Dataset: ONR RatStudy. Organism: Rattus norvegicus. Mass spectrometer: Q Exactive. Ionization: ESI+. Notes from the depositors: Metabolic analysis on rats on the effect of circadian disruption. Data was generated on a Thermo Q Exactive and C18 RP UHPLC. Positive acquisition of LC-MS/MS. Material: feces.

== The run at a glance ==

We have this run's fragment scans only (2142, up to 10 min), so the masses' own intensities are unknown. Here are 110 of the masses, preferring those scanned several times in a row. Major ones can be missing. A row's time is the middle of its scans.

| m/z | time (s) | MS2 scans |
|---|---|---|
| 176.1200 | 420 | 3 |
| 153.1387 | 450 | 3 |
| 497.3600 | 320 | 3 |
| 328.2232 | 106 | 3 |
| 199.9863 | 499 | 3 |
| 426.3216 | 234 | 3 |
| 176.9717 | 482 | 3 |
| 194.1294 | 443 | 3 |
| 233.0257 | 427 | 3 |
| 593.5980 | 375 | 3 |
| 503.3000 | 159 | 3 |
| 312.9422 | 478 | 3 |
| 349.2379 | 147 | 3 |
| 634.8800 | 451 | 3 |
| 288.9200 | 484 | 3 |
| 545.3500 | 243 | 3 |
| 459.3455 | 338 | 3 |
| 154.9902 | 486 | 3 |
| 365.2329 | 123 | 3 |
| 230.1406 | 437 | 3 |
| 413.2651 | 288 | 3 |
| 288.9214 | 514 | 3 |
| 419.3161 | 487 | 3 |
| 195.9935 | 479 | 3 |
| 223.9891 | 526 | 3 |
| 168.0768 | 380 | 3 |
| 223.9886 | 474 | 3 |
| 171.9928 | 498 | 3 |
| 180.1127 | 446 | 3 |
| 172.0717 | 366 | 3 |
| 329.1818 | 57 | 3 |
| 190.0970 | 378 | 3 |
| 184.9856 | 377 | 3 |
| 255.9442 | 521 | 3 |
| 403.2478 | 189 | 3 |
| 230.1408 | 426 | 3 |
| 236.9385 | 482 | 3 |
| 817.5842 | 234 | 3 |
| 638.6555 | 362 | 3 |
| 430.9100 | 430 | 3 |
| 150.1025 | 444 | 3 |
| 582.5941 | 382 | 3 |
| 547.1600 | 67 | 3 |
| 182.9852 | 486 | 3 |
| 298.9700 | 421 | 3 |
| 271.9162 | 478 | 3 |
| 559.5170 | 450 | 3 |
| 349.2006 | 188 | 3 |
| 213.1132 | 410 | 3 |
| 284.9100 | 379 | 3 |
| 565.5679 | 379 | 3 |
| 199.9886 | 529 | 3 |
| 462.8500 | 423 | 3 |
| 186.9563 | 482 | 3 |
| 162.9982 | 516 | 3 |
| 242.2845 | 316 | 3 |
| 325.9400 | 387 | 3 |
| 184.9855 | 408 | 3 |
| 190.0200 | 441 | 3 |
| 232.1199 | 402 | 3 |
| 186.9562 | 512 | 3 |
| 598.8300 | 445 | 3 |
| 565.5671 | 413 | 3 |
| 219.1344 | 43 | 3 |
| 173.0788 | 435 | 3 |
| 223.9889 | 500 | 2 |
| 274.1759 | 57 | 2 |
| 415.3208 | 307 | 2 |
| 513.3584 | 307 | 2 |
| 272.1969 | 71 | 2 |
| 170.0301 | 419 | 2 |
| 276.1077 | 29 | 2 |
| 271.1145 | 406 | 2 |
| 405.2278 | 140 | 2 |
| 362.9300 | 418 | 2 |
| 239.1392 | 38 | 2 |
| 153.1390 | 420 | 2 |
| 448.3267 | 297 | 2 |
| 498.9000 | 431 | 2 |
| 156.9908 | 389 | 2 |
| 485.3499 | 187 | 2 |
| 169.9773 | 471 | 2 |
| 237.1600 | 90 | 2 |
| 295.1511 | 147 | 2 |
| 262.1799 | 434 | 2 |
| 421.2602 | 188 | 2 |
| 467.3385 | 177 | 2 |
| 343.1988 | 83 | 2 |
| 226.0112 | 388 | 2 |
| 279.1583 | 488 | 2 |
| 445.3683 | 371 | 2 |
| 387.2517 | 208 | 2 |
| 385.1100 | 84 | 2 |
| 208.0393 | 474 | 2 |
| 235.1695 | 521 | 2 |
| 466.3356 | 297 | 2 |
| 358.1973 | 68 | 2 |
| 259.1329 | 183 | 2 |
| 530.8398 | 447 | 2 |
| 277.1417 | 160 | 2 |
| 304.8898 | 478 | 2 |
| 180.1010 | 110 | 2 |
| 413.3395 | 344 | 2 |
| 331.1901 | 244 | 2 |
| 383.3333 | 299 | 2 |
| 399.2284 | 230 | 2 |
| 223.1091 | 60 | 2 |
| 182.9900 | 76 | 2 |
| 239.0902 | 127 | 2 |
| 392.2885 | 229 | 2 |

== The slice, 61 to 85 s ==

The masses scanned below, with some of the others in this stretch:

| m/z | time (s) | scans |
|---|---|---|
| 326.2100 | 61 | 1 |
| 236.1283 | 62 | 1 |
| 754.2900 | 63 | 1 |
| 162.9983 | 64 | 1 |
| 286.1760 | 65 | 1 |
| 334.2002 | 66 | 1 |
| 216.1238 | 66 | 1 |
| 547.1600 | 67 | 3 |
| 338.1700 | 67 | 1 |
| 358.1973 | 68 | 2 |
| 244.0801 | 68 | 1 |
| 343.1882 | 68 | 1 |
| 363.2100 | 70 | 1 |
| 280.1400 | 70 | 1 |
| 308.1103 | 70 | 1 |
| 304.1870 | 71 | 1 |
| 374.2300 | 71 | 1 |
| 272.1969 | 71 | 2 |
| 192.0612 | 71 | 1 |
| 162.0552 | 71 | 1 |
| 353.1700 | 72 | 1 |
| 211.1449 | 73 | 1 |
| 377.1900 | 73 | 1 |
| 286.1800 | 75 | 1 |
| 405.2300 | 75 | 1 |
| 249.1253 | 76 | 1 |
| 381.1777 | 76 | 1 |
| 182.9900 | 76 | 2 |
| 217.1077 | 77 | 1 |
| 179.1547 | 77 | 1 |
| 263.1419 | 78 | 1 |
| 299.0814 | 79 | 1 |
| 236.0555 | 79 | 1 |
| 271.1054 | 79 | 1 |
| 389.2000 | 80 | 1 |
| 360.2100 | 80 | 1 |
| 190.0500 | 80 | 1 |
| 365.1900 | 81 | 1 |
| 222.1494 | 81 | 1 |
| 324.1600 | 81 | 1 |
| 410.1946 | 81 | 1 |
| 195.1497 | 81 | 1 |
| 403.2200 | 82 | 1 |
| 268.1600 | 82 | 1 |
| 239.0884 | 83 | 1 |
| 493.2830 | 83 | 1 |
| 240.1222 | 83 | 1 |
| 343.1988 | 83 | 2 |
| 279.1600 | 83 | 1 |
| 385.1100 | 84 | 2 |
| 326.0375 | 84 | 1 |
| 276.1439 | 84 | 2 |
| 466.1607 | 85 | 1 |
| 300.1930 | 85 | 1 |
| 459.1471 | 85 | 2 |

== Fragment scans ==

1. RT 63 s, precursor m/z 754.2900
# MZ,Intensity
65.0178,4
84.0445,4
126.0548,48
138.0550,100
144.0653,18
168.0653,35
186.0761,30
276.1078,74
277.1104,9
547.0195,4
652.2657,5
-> Tentatively CC(=O)NC1C(OC2C(CO)OC(O)C(NC(C)=O)C2OC(C)C(=O)O)OC(CO)C(OC2OC(CO)C(O)C(OC(C)C(=O)O)C2NC(C)=O)C1O or a related isomer (C30H49N3O20, [M+H-H2O]+).
Ranked candidates for C30H49N3O20 [M+H-H2O]+:
  CC(=O)NC1C(OC2C(CO)OC(O)C(NC(C)=O)C2OC(C)C(=O)O)OC(CO)C(OC2OC(CO)C(O)C(OC(C)C(=O)O)C2NC(C)=O)C1O (23%)
  something else (77%)
Peak assignments:
  m/z 84.0445 C4H6NO+
  m/z 126.0548 C6H8NO2+
  m/z 138.0550 C7H8NO2+
  m/z 144.0653 C6H10NO3+
  m/z 168.0653 C8H10NO3+
  m/z 186.0761 C8H12NO4+
  m/z 276.1078 C11H18NO7+

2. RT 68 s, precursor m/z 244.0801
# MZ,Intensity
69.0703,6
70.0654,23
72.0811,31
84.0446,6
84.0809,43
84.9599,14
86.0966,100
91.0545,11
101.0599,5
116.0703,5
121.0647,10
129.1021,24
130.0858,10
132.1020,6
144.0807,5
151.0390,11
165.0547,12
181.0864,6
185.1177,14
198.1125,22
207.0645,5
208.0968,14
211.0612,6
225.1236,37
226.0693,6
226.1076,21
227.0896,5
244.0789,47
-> By mass alone: 144.0807 C10H10N+, 116.0703 C5H10NO2+, 91.0545 C7H7+, 86.0966 C5H12N+, 84.0809 C5H10N+, 84.0446 C4H6NO+, 72.0811 C4H10N+, 70.0654 C4H8N+, 69.0703 C5H9+. Often a marker: 86.0966 (leucine or isoleucine immonium), 84.0809 (lysine or pipecolate immonium), 70.0654 (proline immonium); isomers are possible. Formula: undetermined. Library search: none.

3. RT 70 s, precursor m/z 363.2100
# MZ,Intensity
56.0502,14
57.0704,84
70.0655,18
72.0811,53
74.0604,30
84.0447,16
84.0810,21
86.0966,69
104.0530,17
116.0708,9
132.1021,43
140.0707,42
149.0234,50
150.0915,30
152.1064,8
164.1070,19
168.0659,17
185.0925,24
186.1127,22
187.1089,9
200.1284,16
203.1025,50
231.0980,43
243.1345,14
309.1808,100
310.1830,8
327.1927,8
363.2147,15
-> Ion C16H31N2O7+, likely [M+H]+ of C16H30N2O7; structure open.
Peak assignments:
  m/z 56.0502 C3H6N+
  m/z 57.0704 C4H9+
  m/z 70.0655 C4H8N+
  m/z 72.0811 C4H10N+
  m/z 74.0604 C3H8NO+
  m/z 84.0447 C4H6NO+
  m/z 84.0810 C5H10N+
  m/z 86.0966 C5H12N+
  m/z 116.0708 C5H10NO2+
  m/z 132.1021 C6H14NO2+
  m/z 140.0707 C7H10NO2+
  m/z 149.0234 C8H5O3+
  m/z 150.0915 C9H12NO+
  m/z 152.1064 C9H14NO+
  m/z 164.1070 C10H14NO+
  m/z 168.0659 C8H10NO3+
  m/z 185.0925 C8H13N2O3+ loss of C8H18O4
  m/z 186.1127 C9H16NO3+ loss of C7H15NO4
  m/z 187.1089 C8H15N2O3+ loss of C8H16O4
  m/z 200.1284 C10H18NO3+ loss of C6H13NO4
  m/z 203.1025 C8H15N2O4+ loss of C8H16O3
  m/z 231.0980 C9H15N2O5+ loss of C7H16O2
  m/z 243.1345 C11H19N2O4+ loss of C5H12O3
  m/z 309.1808 C16H25N2O4+ loss of 3 H2O
  m/z 327.1927 C16H27N2O5+ loss of 2 H2O
  m/z 363.2147 C16H31N2O7+ precursor

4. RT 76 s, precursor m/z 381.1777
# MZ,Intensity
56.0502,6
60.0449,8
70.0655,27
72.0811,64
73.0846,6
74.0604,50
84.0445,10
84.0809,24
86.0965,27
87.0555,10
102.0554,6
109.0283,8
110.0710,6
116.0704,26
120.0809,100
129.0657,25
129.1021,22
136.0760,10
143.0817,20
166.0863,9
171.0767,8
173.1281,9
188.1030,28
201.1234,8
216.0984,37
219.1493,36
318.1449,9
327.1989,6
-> Tentatively Asn-Thr-Phe, CC(O)C(NC(=O)C(N)CC(N)=O)C(=O)NC(Cc1ccccc1)C(=O)O or a related isomer (C17H24N4O6, [M+H]+). This scan alone may not settle the call.
Peak assignments:
  m/z 56.0502 C3H6N+
  m/z 60.0449 C2H6NO+
  m/z 70.0655 C4H8N+
  m/z 72.0811 C4H10N+
  m/z 74.0604 C3H8NO+
  m/z 84.0445 C4H6NO+
  m/z 84.0809 C5H10N+
  m/z 86.0965 C5H12N+
  m/z 87.0555 C3H7N2O+
  m/z 102.0554 C4H8NO2+
  m/z 109.0283 C6H5O2+
  m/z 110.0710 C5H8N3+
  m/z 116.0704 C5H10NO2+
  m/z 120.0809 C8H10N+
  m/z 129.0657 C5H9N2O2+
  m/z 129.1021 C6H13N2O+
  m/z 136.0760 C8H10NO+
  m/z 143.0817 C6H11N2O2+
  m/z 166.0863 C9H12NO2+
  m/z 171.0767 C7H11N2O3+
  m/z 173.1281 C8H17N2O2+
  m/z 188.1030 C7H14N3O3+ loss of C10H11NO3
  m/z 201.1234 C9H17N2O3+ loss of C8H8N2O3
  m/z 216.0984 C8H14N3O4+ loss of C9H11NO2
  m/z 219.1493 C13H19N2O+ loss of C4H6N2O5
  m/z 318.1449 C16H20N3O4+ loss of CH5NO2

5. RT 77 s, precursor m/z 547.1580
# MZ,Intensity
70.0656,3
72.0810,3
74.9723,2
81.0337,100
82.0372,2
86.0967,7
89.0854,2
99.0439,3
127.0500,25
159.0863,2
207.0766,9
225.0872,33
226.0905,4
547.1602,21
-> By mass alone: 127.0500 C5H7N2O2+, 86.0967 C5H12N+, 81.0337 C5H5O+. Formula: undetermined. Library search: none.

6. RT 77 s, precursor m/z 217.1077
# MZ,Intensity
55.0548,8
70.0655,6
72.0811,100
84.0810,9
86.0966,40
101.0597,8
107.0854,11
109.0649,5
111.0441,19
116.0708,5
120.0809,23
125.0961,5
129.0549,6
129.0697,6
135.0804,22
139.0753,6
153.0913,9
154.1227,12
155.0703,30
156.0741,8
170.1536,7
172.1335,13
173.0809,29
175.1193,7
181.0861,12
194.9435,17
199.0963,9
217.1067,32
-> Precursor loses 2 H2O to 181.0861. By mass alone: 129.0549 C6H9O3+, 120.0809 C8H10N+, 107.0854 C8H11+, 86.0966 C5H12N+, 84.0810 C5H10N+, 72.0811 C4H10N+, 70.0655 C4H8N+, 55.0548 C4H7+. Often a marker: 120.0809 (phenylalanine immonium), 86.0966 (leucine or isoleucine immonium); isomers are possible. Formula: undetermined. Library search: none.

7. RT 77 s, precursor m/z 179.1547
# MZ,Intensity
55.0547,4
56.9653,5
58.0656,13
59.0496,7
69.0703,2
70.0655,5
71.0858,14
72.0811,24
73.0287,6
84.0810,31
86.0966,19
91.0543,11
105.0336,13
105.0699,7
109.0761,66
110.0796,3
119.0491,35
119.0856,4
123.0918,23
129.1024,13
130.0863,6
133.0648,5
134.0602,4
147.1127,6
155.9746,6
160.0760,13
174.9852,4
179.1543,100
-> Tentative composition C11H19N2+.
Peak assignments:
  m/z 55.0547 C4H7+ loss of C7H12N2
  m/z 58.0656 C3H8N+ loss of C8H11N
  m/z 70.0655 C4H8N+ loss of C7H11N
  m/z 71.0858 C5H11+ loss of C6H8N2
  m/z 72.0811 C4H10N+ loss of C7H9N
  m/z 84.0810 C5H10N+ loss of C6H9N
  m/z 86.0966 C5H12N+ loss of C6H7N
  m/z 91.0543 C7H7+ loss of C4H12N2
  m/z 105.0699 C8H9+ loss of C3H10N2
  m/z 109.0761 C6H9N2+ loss of C5H10
  m/z 119.0856 C9H11+ loss of C2H8N2
  m/z 123.0918 C7H11N2+ loss of C4H8
  m/z 179.1543 C11H19N2+ precursor

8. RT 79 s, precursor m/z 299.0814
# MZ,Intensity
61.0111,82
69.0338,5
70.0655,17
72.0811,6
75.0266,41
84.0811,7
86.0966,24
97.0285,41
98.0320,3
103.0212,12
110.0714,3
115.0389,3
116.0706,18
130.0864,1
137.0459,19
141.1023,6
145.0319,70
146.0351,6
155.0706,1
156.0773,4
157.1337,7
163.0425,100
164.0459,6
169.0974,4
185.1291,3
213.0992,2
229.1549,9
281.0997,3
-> Likely 5'-Methylthioinosine, CSCC1OC(n2cnc3c(=O)[nH]cnc32)C(O)C1O (C11H14N4O4S, [M+H]+).
Ranked candidates for C11H14N4O4S [M+H]+:
  5'-Methylthioinosine, CSCC1OC(n2cnc3c(=O)[nH]cnc32)C(O)C1O (76%)
  something else (24%)
Peak assignments:
  m/z 61.0111 C2H5S+
  m/z 69.0338 C4H5O+
  m/z 70.0655 C4H8N+
  m/z 72.0811 C4H10N+
  m/z 75.0266 C3H7S+
  m/z 84.0811 C5H10N+
  m/z 86.0966 C5H12N+
  m/z 97.0285 C5H5O2+
  m/z 103.0212 C4H7OS+ loss of C7H8N4O3
  m/z 116.0706 C5H10NO2+ loss of C6H5N3O2S
  m/z 137.0459 C5H5N4O+ loss of C6H10O3S
  m/z 141.1023 C7H13N2O+ loss of C4H2N2O3S
  m/z 145.0319 C6H9O2S+ loss of C5H6N4O2
  m/z 163.0425 C6H11O3S+ loss of C5H4N4O
  m/z 169.0974 C8H13N2O2+ loss of C3H2N2O2S

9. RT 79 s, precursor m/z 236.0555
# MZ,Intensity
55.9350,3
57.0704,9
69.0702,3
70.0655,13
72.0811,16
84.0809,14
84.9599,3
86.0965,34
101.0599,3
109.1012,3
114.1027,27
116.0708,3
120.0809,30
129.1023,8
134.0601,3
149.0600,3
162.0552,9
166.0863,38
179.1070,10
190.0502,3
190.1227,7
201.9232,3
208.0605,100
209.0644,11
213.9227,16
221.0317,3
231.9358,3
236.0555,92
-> Ion C11H10NO5+, likely [M+H]+ of C11H9NO5; structure open.

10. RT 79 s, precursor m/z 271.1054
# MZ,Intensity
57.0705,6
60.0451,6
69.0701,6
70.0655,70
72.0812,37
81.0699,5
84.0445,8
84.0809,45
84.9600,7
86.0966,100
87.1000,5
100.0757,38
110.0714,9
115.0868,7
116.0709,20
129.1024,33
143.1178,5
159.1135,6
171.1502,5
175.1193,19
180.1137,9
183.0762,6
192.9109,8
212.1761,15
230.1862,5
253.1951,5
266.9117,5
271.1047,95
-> Tentatively Thr-Ile, CCC(C)C(NC(=O)C(N)C(C)O)C(=O)O or a related isomer (C10H20N2O4, [M+K]+). Class: Carboxylic acids and derivatives. Another ion of the same compound would help confirm this.
Peak assignments:
  m/z 57.0705 C4H9+
  m/z 60.0451 C2H6NO+
  m/z 69.0701 C5H9+
  m/z 70.0655 C4H8N+
  m/z 72.0812 C4H10N+ loss of C6H10KNO4
  m/z 81.0699 C6H9+ loss of C4H11KN2O4
  m/z 84.0445 C4H6NO+ loss of C6H14KNO3
  m/z 84.0809 C5H10N+ loss of C5H10KNO4
  m/z 86.0966 C5H12N+ loss of C5H8KNO4
  m/z 100.0757 C5H10NO+ loss of C5H10KNO3
  m/z 115.0868 C5H11N2O+ loss of C5H9KO3
  m/z 116.0709 C5H10NO2+ loss of C5H10KNO2
  m/z 129.1024 C6H13N2O+ loss of C4H7KO3
  m/z 143.1178 C7H15N2O+ loss of C3H5KO3
  m/z 159.1135 C7H15N2O2+ loss of C3H5KO2
  m/z 171.1502 C9H19N2O+ loss of CHKO3
  m/z 271.1047 C10H20KN2O4+ precursor

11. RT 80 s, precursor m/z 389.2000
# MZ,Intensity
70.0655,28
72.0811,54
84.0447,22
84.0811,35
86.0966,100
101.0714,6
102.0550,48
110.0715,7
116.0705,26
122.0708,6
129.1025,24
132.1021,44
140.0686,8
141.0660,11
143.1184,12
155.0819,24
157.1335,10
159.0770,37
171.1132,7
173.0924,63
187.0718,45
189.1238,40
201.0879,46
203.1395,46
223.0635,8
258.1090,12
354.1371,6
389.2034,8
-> By mass alone: 143.1184 C7H15N2O+, 141.0660 C6H9N2O2+, 122.0708 C6H8N3+, 116.0705 C5H10NO2+, 102.0550 C4H8NO2+, 101.0714 C4H9N2O+, 86.0966 C5H12N+, 84.0811 C5H10N+, 84.0447 C4H6NO+, 72.0811 C4H10N+, 70.0655 C4H8N+. Often a marker: 86.0966 (leucine or isoleucine immonium), 84.0811 (lysine or pipecolate immonium), 84.0447 (glutamate or glutamine fragment); isomers are possible. Formula: undetermined. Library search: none.

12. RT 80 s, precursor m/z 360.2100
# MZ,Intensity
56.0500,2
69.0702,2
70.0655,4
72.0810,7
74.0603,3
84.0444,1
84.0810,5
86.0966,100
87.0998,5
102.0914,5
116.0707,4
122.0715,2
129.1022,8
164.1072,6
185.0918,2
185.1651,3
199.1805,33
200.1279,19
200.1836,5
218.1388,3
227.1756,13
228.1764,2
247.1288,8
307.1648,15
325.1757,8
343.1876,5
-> Tentatively Leu-Ile-Asp, CCC(C)C(NC(=O)C(N)CC(C)C)C(=O)NC(CC(=O)O)C(=O)O or a related isomer (C16H29N3O6, [M+H]+).
Peak assignments:
  m/z 70.0655 C4H8N+
  m/z 72.0810 C4H10N+
  m/z 84.0810 C5H10N+
  m/z 86.0966 C5H12N+
  m/z 102.0914 C5H12NO+
  m/z 129.1022 C6H13N2O+
  m/z 164.1072 C10H14NO+ loss of C6H16N2O5
  m/z 199.1805 C11H23N2O+ loss of C5H7NO5
  m/z 200.1279 C10H18NO3+ loss of C6H12N2O3
  m/z 227.1756 C12H23N2O2+ loss of C4H7NO4
  m/z 247.1288 C10H19N2O5+ loss of C6H11NO
  m/z 307.1648 C16H23N2O4+ loss of 2 H2O + NH3
  m/z 325.1757 C16H25N2O5+ loss of H2O + NH3
  m/z 343.1876 C16H27N2O6+ loss of NH3

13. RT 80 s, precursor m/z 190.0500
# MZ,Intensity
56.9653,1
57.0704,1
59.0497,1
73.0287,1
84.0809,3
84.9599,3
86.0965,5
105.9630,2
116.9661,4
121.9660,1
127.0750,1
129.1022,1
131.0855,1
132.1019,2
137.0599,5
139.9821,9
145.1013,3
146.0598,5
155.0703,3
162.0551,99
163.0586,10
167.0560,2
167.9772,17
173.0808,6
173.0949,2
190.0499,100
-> Likely Kynurenic acid, O=C(O)c1cc(=O)c2ccccc2[nH]1 (C10H7NO3, [M+H]+). Class: Quinolines and derivatives.
Ranked candidates for C10H7NO3 [M+H]+:
  Kynurenic acid, O=C(O)c1cc(=O)c2ccccc2[nH]1 (75%)
  something else (25%)
Peak assignments:
  m/z 146.0598 C9H8NO+ loss of CO2
  m/z 162.0551 C9H8NO2+ loss of CO
  m/z 190.0499 C10H8NO3+ precursor

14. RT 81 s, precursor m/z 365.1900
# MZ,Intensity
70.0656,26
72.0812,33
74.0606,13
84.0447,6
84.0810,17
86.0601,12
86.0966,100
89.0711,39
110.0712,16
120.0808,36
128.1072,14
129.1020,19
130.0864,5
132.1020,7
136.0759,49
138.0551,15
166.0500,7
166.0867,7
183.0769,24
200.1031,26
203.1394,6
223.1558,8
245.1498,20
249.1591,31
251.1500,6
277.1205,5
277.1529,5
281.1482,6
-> Ion C15H29N2O8+, likely [M+H]+ of C15H28N2O8; structure open. This scan alone may not settle the call.
Peak assignments:
  m/z 70.0656 C4H8N+
  m/z 72.0812 C4H10N+
  m/z 74.0606 C3H8NO+
  m/z 84.0447 C4H6NO+
  m/z 84.0810 C5H10N+
  m/z 86.0601 C4H8NO+
  m/z 86.0966 C5H12N+
  m/z 89.0711 C3H9N2O+
  m/z 120.0808 C8H10N+
  m/z 128.1072 C7H14NO+
  m/z 129.1020 C6H13N2O+
  m/z 130.0864 C6H12NO2+
  m/z 132.1020 C6H14NO2+
  m/z 136.0759 C8H10NO+
  m/z 138.0551 C7H8NO2+
  m/z 166.0500 C8H8NO3+
  m/z 166.0867 C9H12NO2+
  m/z 183.0769 C8H11N2O3+
  m/z 203.1394 C9H19N2O3+ loss of C6H10O5
  m/z 245.1498 C11H21N2O4+ loss of C4H8O4
  m/z 249.1591 C14H21N2O2+
  m/z 251.1500 C11H23O6+ loss of C4H6N2O2
  m/z 281.1482 C14H21N2O4+

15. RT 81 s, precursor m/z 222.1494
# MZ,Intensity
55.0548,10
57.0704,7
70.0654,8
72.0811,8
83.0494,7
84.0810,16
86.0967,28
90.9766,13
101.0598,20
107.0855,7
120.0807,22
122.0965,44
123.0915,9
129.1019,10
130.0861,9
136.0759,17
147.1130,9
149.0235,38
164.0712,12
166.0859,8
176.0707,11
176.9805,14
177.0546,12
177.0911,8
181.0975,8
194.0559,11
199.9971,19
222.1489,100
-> Tentative composition C13H20NO2+. This scan alone may not settle the call.
Peak assignments:
  m/z 55.0548 C4H7+ loss of C9H13NO2
  m/z 57.0704 C4H9+ loss of C9H11NO2
  m/z 70.0654 C4H8N+ loss of C9H12O2
  m/z 72.0811 C4H10N+ loss of C9H10O2
  m/z 83.0494 C5H7O+ loss of C8H13NO
  m/z 84.0810 C5H10N+ loss of C8H10O2
  m/z 86.0967 C5H12N+ loss of C8H8O2
  m/z 101.0598 C5H9O2+ loss of C8H11N
  m/z 107.0855 C8H11+ loss of C5H9NO2
  m/z 120.0807 C8H10N+ loss of C5H10O2
  m/z 122.0965 C8H12N+ loss of C5H8O2
  m/z 130.0861 C6H12NO2+ loss of C7H8
  m/z 136.0759 C8H10NO+ loss of C5H10O
  m/z 164.0712 C9H10NO2+ loss of C4H10
  m/z 166.0859 C9H12NO2+ loss of C4H8
  m/z 177.0911 C11H13O2+ loss of C2H7N
  m/z 222.1489 C13H20NO2+ precursor

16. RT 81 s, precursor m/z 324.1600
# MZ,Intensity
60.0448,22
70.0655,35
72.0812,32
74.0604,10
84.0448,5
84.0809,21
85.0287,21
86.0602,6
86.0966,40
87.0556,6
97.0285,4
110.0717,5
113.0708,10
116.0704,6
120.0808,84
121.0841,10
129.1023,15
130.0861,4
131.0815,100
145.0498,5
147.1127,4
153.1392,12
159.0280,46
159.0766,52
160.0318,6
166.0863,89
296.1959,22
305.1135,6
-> By mass alone: 159.0766 C6H11N2O3+, 153.1392 C9H17N2+, 131.0815 C5H11N2O2+, 120.0808 C8H10N+, 116.0704 C5H10NO2+, 113.0708 C5H9N2O+, 87.0556 C3H7N2O+, 86.0966 C5H12N+, 86.0602 C4H8NO+, 85.0287 C4H5O2+, 84.0809 C5H10N+, 74.0604 C3H8NO+, 72.0812 C4H10N+, 70.0655 C4H8N+, 60.0448 C2H6NO+. Often a marker: 120.0808 (phenylalanine immonium), 86.0966 (leucine or isoleucine immonium), 84.0809 (lysine or pipecolate immonium); isomers are possible. Formula: undetermined. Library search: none.

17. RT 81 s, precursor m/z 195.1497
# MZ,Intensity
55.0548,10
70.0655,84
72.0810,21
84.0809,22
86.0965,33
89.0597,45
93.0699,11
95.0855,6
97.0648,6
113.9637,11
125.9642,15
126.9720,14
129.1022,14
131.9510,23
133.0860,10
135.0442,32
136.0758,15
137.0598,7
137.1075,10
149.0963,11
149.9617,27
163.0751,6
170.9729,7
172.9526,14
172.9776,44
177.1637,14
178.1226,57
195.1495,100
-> Ion C11H19N2O+, likely [M+NH4]+ of C11H15NO; structure open. This scan alone may not settle the call.
Peak assignments:
  m/z 55.0548 C4H7+ loss of C7H12N2O
  m/z 70.0655 C4H8N+ loss of C7H11NO
  m/z 72.0810 C4H10N+ loss of C7H9NO
  m/z 84.0809 C5H10N+ loss of C6H9NO
  m/z 86.0965 C5H12N+ loss of C6H7NO
  m/z 93.0699 C7H9+ loss of C4H10N2O
  m/z 95.0855 C7H11+ loss of C4H8N2O
  m/z 97.0648 C6H9O+ loss of C5H10N2
  m/z 129.1022 C6H13N2O+ loss of C5H6
  m/z 136.0758 C8H10NO+ loss of C3H9N
  m/z 137.1075 C8H13N2+ loss of C3H6O
  m/z 149.0963 C10H13O+ loss of CH6N2
  m/z 178.1226 C11H16NO+ loss of NH3
  m/z 195.1495 C11H19N2O+ precursor

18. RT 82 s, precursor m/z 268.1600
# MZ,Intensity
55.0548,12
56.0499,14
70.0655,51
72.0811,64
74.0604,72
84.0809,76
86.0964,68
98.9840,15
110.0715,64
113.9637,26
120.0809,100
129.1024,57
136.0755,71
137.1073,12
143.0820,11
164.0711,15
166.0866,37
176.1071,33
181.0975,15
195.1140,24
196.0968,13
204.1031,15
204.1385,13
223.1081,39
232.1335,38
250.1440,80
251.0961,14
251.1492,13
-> By mass alone: 137.1073 C8H13N2+, 74.0604 C3H8NO+, 72.0811 C4H10N+, 56.0499 C3H6N+, 55.0548 C4H7+. Formula: undetermined. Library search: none.

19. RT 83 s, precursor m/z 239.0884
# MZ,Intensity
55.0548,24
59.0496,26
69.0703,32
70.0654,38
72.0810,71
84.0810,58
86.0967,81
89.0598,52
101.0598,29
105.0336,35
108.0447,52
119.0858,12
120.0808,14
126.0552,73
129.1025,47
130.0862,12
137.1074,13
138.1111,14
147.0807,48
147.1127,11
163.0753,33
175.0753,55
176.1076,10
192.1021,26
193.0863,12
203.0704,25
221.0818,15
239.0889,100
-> Formula candidates: C7H15N2O7+, score 0.69. Top candidate: [M+H]+ of C7H14N2O7. If C7H15N2O7+: assigned product ions: 130.0862 C6H12NO2+, 126.0552 C6H8NO2+, 108.0447 C6H6NO+, 101.0598 C5H9O2+, 89.0598 C4H9O2+, 86.0967 C5H12N+, 84.0810 C5H10N+, 72.0810 C4H10N+, 70.0654 C4H8N+, 69.0703 C5H9+, 59.0496 C3H7O+, 55.0548 C4H7+. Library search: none.

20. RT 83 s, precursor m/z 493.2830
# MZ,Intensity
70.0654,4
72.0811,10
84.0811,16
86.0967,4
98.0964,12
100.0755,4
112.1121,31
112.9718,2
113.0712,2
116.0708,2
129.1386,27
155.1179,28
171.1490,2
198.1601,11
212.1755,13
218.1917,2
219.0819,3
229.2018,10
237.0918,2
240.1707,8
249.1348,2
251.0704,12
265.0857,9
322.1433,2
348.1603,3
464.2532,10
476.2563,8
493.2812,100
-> Tentatively O=C1C2c3cc(ccc3OC2c2ccc(O)cc2)C2CC(O)=NCCCN1CCCCNCCCN2 or a related isomer (C28H36N4O4, [M+H]+).
Ranked candidates for C28H36N4O4 [M+H]+:
  O=C1C2c3cc(ccc3OC2c2ccc(O)cc2)C2CC(O)=NCCCN1CCCCNCCCN2 (36%)
  O=C1CC2NCCCNCCCCN(CCCN1)C(=O)C1c3c(cccc32)OC1c1ccc(O)cc1 (12%)
  O=C1CC2NCCCNCCCCN(CCCN1)C(=O)C=Cc1ccc(O)c(c1)Oc1ccc2cc1 (9%)
  O=C1CC2NCCCCNCCCN(CCCN1)C(=O)C1c3cc2ccc3OC1c1ccc(O)cc1 (6%)
  something else (37%)
Peak assignments:
  m/z 70.0654 C4H8N+
  m/z 72.0811 C4H10N+
  m/z 84.0811 C5H10N+
  m/z 86.0967 C5H12N+
  m/z 98.0964 C6H12N+
  m/z 100.0755 C5H10NO+
  m/z 112.1121 C7H14N+
  m/z 113.0712 C5H9N2O+
  m/z 116.0708 C5H10NO2+
  m/z 129.1386 C7H17N2+
  m/z 155.1179 C8H15N2O+
  m/z 171.1490 C9H19N2O+
  m/z 198.1601 C10H20N3O+
  m/z 212.1755 C11H22N3O+
  m/z 218.1917 C15H24N+
  m/z 219.0819 C16H11O+
  m/z 229.2018 C11H25N4O+
  m/z 237.0918 C16H13O2+
  m/z 240.1707 C12H22N3O2+
  m/z 249.1348 C12H17N4O2+
  m/z 251.0704 C16H11O3+
  m/z 265.0857 C17H13O3+
  m/z 322.1433 C20H20NO3+ loss of C8H17N3O
  m/z 348.1603 C22H22NO3+ loss of C6H15N3O
  m/z 464.2532 C27H34N3O4+ loss of CH3N
  m/z 476.2563 C28H34N3O4+ loss of NH3
  m/z 493.2812 C28H37N4O4+ precursor

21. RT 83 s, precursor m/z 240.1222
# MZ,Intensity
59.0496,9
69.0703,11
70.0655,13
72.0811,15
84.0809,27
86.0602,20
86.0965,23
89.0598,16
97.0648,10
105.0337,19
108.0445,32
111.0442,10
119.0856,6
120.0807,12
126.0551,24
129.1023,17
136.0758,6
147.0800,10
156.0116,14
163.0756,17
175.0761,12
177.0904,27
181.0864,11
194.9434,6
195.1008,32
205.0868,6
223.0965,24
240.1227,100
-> Tentative composition C12H18NO4+.
Peak assignments:
  m/z 59.0496 C3H7O+ loss of C9H11NO3
  m/z 69.0703 C5H9+ loss of C7H9NO4
  m/z 70.0655 C4H8N+ loss of C8H10O4
  m/z 72.0811 C4H10N+ loss of C8H8O4
  m/z 84.0809 C5H10N+ loss of C7H8O4
  m/z 86.0602 C4H8NO+ loss of C8H10O3
  m/z 86.0965 C5H12N+ loss of C7H6O4
  m/z 89.0598 C4H9O2+ loss of C8H9NO2
  m/z 97.0648 C6H9O+ loss of C6H9NO3
  m/z 105.0337 C7H5O+ loss of C5H13NO3
  m/z 108.0445 C6H6NO+ loss of C6H12O3
  m/z 111.0442 C6H7O2+ loss of C6H11NO2
  m/z 119.0856 C9H11+ loss of C3H7NO4
  m/z 120.0807 C8H10N+ loss of C4H8O4
  m/z 126.0551 C6H8NO2+ loss of C6H10O2
  m/z 136.0758 C8H10NO+ loss of C4H8O3
  m/z 147.0800 C10H11O+ loss of C2H7NO3
  m/z 163.0756 C10H11O2+ loss of C2H7NO2
  m/z 175.0761 C11H11O2+
  m/z 177.0904 C11H13O2+ loss of CH5NO2
  m/z 181.0864 C10H13O3+ loss of C2H5NO
  m/z 195.1008 C11H15O3+ loss of CH3NO
  m/z 205.0868 C12H13O3+ loss of H2O + NH3
  m/z 223.0965 C12H15O4+ loss of NH3
  m/z 240.1227 C12H18NO4+ precursor

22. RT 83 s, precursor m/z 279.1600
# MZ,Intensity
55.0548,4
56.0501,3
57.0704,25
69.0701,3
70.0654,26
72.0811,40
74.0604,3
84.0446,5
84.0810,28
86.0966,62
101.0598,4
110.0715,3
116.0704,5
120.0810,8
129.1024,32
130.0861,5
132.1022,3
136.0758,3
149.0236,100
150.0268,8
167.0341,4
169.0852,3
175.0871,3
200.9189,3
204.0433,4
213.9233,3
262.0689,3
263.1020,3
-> By mass alone: 120.0810 C8H10N+, 86.0966 C5H12N+, 84.0810 C5H10N+, 72.0811 C4H10N+, 70.0654 C4H8N+, 57.0704 C4H9+. Often a marker: 86.0966 (leucine or isoleucine immonium), 84.0810 (lysine or pipecolate immonium), 70.0654 (proline immonium); isomers are possible. Formula: undetermined. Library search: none.

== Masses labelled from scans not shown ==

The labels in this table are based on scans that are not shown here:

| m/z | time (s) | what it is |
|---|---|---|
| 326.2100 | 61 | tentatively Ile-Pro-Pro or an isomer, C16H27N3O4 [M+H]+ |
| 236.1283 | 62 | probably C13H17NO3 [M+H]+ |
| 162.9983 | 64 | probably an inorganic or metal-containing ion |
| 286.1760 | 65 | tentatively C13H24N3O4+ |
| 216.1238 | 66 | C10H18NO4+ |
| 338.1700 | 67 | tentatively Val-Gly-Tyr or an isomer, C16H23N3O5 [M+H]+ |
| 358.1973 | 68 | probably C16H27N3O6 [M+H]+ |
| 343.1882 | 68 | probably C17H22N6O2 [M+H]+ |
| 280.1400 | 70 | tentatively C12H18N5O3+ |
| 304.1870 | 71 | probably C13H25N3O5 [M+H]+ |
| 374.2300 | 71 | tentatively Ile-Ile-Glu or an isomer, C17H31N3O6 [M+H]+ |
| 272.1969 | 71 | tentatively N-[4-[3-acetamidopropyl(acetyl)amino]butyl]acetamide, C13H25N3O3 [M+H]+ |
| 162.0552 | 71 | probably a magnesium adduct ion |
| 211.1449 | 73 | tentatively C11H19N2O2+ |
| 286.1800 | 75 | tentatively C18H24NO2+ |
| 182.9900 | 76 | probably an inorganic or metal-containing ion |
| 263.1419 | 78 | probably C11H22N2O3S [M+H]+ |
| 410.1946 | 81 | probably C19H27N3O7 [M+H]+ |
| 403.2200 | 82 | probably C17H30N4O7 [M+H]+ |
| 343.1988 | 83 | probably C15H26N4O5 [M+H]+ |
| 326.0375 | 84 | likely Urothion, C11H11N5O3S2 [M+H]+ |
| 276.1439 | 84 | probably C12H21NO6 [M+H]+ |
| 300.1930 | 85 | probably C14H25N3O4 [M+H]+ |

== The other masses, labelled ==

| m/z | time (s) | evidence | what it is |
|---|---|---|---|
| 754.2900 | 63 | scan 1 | tentatively CC(=O)NC1C(OC2C(CO)OC(O)C(NC(C)=O)C2OC(C)C(=O)O)OC(CO)C(OC2OC(CO)C(O)C(OC(C)C(=O)O)C2NC(C)=O)C1O or an isomer, C30H49N3O20 [M+H-H2O]+ |
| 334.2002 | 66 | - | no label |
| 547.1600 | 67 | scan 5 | no label |
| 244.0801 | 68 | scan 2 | no label |
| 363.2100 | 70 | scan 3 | probably C16H30N2O7 [M+H]+ |
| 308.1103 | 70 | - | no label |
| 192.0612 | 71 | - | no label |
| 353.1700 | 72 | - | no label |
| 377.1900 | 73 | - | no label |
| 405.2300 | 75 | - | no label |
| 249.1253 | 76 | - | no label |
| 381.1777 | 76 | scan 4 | tentatively Asn-Thr-Phe or an isomer, C17H24N4O6 [M+H]+ |
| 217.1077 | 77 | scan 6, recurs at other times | no label (perhaps background, or a peak's tail) |
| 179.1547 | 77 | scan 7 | tentatively C11H19N2+ |
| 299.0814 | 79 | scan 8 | likely 5'-Methylthioinosine, C11H14N4O4S [M+H]+ |
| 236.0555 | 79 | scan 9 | probably C11H9NO5 [M+H]+ |
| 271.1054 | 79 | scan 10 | tentatively Thr-Ile or an isomer, C10H20N2O4 [M+K]+ |
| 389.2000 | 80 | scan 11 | no label |
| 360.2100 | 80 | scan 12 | tentatively Leu-Ile-Asp or an isomer, C16H29N3O6 [M+H]+ |
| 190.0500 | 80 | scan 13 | likely Kynurenic acid, C10H7NO3 [M+H]+ |
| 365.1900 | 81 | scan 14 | probably C15H28N2O8 [M+H]+ |
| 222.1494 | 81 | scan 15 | tentatively C13H20NO2+ |
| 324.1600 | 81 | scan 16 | no label |
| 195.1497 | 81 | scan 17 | probably C11H15NO [M+NH4]+ |
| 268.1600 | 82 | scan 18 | no label |
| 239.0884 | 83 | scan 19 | no label |
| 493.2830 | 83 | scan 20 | tentatively O=C1C2c3cc(ccc3OC2c2ccc(O)cc2)C2CC(O)=NCCCN1CCCCNCCCN2 or an isomer, C28H36N4O4 [M+H]+ |
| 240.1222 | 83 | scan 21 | tentatively C12H18NO4+ |
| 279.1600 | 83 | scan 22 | no label |
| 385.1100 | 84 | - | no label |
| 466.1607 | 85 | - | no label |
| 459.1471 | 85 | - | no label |